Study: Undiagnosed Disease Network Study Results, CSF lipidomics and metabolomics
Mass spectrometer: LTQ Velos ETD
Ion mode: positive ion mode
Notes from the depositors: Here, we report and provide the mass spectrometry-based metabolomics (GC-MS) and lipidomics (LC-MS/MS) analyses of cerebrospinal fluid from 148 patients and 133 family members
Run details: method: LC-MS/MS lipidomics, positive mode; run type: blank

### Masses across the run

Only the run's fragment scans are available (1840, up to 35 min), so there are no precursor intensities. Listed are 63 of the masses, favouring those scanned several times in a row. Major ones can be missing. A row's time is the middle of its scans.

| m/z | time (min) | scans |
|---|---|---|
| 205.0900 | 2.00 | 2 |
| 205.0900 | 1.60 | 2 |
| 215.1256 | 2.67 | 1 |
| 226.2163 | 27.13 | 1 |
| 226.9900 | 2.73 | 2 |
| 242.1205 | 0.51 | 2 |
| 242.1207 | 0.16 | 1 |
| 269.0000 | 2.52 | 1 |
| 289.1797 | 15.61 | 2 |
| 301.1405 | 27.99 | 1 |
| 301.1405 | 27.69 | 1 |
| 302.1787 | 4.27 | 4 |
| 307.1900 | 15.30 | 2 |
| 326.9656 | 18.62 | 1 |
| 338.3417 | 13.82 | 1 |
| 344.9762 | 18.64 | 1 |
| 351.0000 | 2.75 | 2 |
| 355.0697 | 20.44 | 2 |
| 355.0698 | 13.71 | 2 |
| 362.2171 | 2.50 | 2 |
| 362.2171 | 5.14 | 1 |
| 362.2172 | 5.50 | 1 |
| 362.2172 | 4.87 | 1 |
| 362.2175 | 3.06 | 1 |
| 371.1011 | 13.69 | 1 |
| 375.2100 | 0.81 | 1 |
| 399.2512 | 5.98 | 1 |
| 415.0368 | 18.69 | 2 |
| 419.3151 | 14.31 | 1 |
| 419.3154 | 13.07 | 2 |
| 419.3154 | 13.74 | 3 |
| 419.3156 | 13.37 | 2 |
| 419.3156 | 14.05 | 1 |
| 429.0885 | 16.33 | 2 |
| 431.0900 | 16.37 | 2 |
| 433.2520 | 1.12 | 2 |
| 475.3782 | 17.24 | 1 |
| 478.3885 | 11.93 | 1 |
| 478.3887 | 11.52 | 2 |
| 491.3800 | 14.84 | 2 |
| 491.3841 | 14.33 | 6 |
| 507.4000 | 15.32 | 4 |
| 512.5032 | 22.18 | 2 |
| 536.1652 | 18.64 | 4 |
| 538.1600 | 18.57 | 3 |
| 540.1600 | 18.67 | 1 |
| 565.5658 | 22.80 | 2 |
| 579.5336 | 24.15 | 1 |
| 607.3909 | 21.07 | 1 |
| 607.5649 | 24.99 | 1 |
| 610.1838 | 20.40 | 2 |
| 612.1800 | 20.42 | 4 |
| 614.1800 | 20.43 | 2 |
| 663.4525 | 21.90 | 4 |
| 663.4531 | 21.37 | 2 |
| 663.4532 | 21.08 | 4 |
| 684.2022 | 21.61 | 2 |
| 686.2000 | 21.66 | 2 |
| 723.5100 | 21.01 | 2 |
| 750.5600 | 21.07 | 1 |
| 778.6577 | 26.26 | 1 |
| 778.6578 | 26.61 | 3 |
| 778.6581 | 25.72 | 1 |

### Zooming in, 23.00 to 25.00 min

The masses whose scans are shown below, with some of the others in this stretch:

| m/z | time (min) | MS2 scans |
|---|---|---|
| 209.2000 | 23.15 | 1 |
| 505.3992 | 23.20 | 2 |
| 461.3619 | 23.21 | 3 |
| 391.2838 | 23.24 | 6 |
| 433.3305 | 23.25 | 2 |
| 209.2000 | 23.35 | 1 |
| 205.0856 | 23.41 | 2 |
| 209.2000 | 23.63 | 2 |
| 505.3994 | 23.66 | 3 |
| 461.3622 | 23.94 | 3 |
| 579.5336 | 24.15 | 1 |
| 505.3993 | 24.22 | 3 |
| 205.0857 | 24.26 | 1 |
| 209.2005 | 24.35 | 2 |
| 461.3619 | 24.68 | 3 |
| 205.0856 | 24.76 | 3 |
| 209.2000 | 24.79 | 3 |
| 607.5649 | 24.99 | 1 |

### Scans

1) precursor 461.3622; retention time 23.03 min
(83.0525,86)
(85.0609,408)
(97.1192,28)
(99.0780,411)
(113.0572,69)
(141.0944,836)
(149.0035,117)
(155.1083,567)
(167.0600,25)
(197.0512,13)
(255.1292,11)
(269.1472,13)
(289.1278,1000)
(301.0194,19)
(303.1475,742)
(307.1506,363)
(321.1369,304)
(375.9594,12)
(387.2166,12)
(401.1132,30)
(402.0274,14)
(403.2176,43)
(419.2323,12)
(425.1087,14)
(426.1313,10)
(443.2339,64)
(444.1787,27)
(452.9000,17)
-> Tentative composition C29H49O4+. A better scan would help confirm this. Much of the strong signal is not assigned to this ion.

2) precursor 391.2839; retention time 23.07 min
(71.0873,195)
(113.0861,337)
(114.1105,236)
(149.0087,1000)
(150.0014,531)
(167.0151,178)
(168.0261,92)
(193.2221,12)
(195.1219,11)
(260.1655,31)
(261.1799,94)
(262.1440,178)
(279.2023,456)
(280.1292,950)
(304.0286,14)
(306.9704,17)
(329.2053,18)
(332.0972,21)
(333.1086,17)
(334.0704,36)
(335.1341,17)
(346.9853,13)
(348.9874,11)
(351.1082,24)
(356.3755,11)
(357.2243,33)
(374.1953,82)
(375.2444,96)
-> Tentative composition C24H39O4+. Much of the strong signal is not assigned to this ion.

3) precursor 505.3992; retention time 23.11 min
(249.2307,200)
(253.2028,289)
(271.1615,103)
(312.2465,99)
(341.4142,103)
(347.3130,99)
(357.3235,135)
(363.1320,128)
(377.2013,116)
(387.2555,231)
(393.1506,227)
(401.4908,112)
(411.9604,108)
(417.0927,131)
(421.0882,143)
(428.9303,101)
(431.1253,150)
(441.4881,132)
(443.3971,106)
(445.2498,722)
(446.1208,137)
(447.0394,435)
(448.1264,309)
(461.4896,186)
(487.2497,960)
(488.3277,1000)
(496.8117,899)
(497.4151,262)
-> Tentative composition C30H53N2O4+. A better scan would help confirm this. Much of the strong signal is not assigned to this ion.

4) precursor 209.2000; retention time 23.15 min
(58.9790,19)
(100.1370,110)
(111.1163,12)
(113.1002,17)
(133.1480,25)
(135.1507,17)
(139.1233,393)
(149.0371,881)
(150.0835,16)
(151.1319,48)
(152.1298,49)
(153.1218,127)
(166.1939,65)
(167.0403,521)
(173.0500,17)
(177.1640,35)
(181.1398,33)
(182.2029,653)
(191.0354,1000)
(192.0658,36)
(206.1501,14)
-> Tentative composition C13H25N2+. A better scan would help confirm this. Much of the strong signal is not assigned to this ion.

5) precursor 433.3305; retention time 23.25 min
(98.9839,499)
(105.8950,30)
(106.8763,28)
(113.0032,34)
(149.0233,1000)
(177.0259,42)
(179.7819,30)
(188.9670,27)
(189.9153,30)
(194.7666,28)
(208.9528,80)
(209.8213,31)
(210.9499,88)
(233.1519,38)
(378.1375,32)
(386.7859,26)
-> Tentative composition C27H45O4+. Estimated probability 0.58.
Annotated peaks: 149.0233 C8H5O3+
Ranked candidates for C27H44O4 [M+H]+: 2-O-decyl 1-O-nonyl benzene-1,2-dicarboxylate, CCCCCCCCCCOC(=O)c1ccccc1C(=O)OCCCCCCCCC 16% | none of these 84%

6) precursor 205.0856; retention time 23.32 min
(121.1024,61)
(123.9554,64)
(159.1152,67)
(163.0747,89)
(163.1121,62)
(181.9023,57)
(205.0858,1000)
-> Tentative composition C12H13O3+. A better scan would help confirm this.

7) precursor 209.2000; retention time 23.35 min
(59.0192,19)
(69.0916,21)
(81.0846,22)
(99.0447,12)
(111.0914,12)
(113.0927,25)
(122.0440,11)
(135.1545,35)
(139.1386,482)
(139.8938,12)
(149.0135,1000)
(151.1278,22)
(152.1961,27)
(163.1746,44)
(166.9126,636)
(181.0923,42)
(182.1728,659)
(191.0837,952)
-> Tentative composition C13H25N2+. A better scan would help confirm this. Much of the strong signal is not assigned to this ion.

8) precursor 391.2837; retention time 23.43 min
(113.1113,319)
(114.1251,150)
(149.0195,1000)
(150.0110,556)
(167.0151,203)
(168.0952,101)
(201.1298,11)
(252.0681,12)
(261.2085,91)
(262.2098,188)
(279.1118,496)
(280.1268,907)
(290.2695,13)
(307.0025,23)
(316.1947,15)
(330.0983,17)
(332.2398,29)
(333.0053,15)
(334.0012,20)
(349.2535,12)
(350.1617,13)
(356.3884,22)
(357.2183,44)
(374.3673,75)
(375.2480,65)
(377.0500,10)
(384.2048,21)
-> Tentative composition C24H39O4+. Much of the strong signal is not assigned to this ion.

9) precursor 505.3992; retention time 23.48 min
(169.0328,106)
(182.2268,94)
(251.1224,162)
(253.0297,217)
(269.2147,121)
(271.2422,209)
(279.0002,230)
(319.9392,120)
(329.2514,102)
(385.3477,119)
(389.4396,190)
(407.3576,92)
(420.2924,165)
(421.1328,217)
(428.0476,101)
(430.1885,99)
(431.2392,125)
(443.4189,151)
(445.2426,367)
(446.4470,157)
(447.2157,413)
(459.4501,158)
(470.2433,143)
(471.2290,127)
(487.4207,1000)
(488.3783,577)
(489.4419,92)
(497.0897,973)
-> Tentative composition C30H53N2O4+. A better scan would help confirm this.

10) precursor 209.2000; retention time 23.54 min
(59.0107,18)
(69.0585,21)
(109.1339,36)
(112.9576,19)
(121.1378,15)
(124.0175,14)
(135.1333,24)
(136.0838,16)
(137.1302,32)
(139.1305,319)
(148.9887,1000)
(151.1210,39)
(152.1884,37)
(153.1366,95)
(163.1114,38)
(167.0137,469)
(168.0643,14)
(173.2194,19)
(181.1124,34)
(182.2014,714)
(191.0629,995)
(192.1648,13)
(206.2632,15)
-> Ion formula C13H25N2+; adduct and structure open. A better scan would help confirm this. Much of the strong signal is not assigned to this ion.

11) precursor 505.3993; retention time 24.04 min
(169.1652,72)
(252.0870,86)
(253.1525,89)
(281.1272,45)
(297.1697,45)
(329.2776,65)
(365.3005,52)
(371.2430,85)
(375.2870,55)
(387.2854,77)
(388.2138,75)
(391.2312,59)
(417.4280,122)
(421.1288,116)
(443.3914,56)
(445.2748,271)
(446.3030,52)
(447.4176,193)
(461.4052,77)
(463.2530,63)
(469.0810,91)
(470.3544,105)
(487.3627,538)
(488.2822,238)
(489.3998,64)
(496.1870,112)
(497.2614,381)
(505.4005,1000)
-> Tentative composition C30H53N2O4+. A better scan would help confirm this.

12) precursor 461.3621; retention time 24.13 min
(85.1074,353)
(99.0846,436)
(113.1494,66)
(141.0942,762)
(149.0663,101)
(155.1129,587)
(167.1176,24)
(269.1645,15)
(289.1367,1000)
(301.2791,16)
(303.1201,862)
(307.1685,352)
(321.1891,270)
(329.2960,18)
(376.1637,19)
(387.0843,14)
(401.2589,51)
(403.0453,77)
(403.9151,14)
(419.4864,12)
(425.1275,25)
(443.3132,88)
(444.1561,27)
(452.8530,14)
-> Tentative composition C29H49O4+. A better scan would help confirm this. Much of the strong signal is not assigned to this ion.

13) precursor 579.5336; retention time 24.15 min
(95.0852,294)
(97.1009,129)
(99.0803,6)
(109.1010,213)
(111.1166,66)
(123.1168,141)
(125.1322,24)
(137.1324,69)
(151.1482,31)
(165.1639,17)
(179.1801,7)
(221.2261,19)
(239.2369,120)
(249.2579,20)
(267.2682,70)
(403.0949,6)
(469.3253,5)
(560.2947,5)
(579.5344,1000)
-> Tentative composition C37H71O4+.
Annotated peaks: 579.5344 C37H71O4+ precursor | 267.2682 C18H35O+ | 249.2579 C18H33+ | 239.2369 C16H31O+ | 221.2261 C16H29+ | 165.1639 C12H21+ | 151.1482 C11H19+ | 137.1324 C10H17+ | 125.1322 C9H17+ | 123.1168 C9H15+ | 111.1166 C8H15+ | 109.1010 C8H13+ | 97.1009 C7H13+ | 95.0852 C7H11+

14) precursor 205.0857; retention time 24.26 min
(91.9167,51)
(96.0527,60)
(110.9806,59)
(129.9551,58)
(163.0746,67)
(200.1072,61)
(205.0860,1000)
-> Tentative composition C12H13O3+. A better scan would help confirm this.

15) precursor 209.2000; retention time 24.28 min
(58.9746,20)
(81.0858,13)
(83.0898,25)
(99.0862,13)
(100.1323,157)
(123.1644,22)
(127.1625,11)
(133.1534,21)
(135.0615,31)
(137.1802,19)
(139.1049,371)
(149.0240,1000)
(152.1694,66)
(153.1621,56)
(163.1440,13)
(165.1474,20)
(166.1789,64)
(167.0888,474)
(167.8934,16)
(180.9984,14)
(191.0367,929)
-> Tentative composition C13H25N2+. A better scan would help confirm this. Much of the strong signal is not assigned to this ion.

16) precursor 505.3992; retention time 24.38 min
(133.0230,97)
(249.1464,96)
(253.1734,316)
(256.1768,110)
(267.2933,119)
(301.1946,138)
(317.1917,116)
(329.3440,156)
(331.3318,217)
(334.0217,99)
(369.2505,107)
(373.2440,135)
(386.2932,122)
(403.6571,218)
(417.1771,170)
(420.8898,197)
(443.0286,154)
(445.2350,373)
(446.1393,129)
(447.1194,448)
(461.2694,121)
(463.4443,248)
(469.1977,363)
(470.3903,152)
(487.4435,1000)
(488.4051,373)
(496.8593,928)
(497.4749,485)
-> Tentative composition C30H53N2O4+. A better scan would help confirm this.

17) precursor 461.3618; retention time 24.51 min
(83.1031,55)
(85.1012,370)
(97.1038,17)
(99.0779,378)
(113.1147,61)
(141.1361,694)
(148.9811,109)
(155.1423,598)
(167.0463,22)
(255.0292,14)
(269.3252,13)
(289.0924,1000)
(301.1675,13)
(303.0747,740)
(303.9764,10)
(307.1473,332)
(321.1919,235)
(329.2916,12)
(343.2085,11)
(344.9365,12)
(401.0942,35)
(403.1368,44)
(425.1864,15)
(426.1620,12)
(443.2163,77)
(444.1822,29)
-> Ion formula C29H49O4+; adduct and structure open. A better scan would help confirm this. Much of the strong signal is not assigned to this ion.

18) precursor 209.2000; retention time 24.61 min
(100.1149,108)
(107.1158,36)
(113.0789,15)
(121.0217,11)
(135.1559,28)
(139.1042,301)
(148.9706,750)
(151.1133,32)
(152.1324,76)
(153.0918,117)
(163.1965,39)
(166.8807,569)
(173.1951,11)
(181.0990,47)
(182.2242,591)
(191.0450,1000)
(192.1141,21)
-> Ion formula C13H25N2+; adduct and structure open. A better scan would help confirm this. Much of the strong signal is not assigned to this ion.

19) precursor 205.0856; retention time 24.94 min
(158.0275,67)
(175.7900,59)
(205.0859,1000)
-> Tentative composition C12H13O3+. A better scan would help confirm this.

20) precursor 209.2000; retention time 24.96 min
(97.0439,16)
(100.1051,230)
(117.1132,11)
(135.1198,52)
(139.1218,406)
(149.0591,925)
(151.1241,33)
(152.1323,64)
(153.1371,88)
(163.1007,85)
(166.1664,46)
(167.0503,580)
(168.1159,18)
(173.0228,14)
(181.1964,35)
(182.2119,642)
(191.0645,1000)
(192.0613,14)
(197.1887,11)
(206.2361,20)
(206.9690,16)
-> Tentative composition C13H25N2+. A better scan would help confirm this. Much of the strong signal is not assigned to this ion.

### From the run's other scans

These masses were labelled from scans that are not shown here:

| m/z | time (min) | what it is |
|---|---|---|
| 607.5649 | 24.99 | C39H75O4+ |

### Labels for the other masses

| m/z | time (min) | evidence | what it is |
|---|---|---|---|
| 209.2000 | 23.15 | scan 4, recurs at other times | tentatively C13H25N2+ (the spectrum may be mixed) (perhaps background, or a peak's tail) |
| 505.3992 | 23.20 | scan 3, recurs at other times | tentatively C30H53N2O4+ (the spectrum may be mixed) (perhaps background, or a peak's tail) |
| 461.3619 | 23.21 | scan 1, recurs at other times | tentatively C29H49O4+ (the spectrum may be mixed) (perhaps background, or a peak's tail) |
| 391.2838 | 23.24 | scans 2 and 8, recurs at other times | tentatively C24H39O4+ (the spectrum may be mixed) (perhaps background, or a peak's tail) |
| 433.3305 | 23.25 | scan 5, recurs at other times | tentatively C27H45O4+ (perhaps background, or a peak's tail) |
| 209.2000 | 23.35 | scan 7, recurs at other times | tentatively C13H25N2+ (the spectrum may be mixed) (perhaps background, or a peak's tail) |
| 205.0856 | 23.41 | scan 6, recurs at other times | tentatively C12H13O3+ (perhaps background, or a peak's tail) |
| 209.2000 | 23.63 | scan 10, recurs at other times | probably C13H25N2+ (the spectrum may be mixed) (perhaps background, or a peak's tail) |
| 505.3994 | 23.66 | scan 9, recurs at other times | tentatively C30H53N2O4+ (perhaps background, or a peak's tail) |
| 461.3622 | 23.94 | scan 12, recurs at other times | tentatively C29H49O4+ (the spectrum may be mixed) (perhaps background, or a peak's tail) |
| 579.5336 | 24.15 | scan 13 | tentatively C37H71O4+ |
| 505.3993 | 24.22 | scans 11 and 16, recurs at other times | tentatively C30H53N2O4+ (perhaps background, or a peak's tail) |
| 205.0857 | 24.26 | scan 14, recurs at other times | tentatively C12H13O3+ (perhaps background, or a peak's tail) |
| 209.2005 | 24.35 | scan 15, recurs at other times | tentatively C13H25N2+ (the spectrum may be mixed) (perhaps background, or a peak's tail) |
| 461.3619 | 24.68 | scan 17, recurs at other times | probably C29H49O4+ (the spectrum may be mixed) (perhaps background, or a peak's tail) |
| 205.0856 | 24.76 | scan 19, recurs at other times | tentatively C12H13O3+ (perhaps background, or a peak's tail) |
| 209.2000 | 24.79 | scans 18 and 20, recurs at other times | probably C13H25N2+ (the spectrum may be mixed) (perhaps background, or a peak's tail) |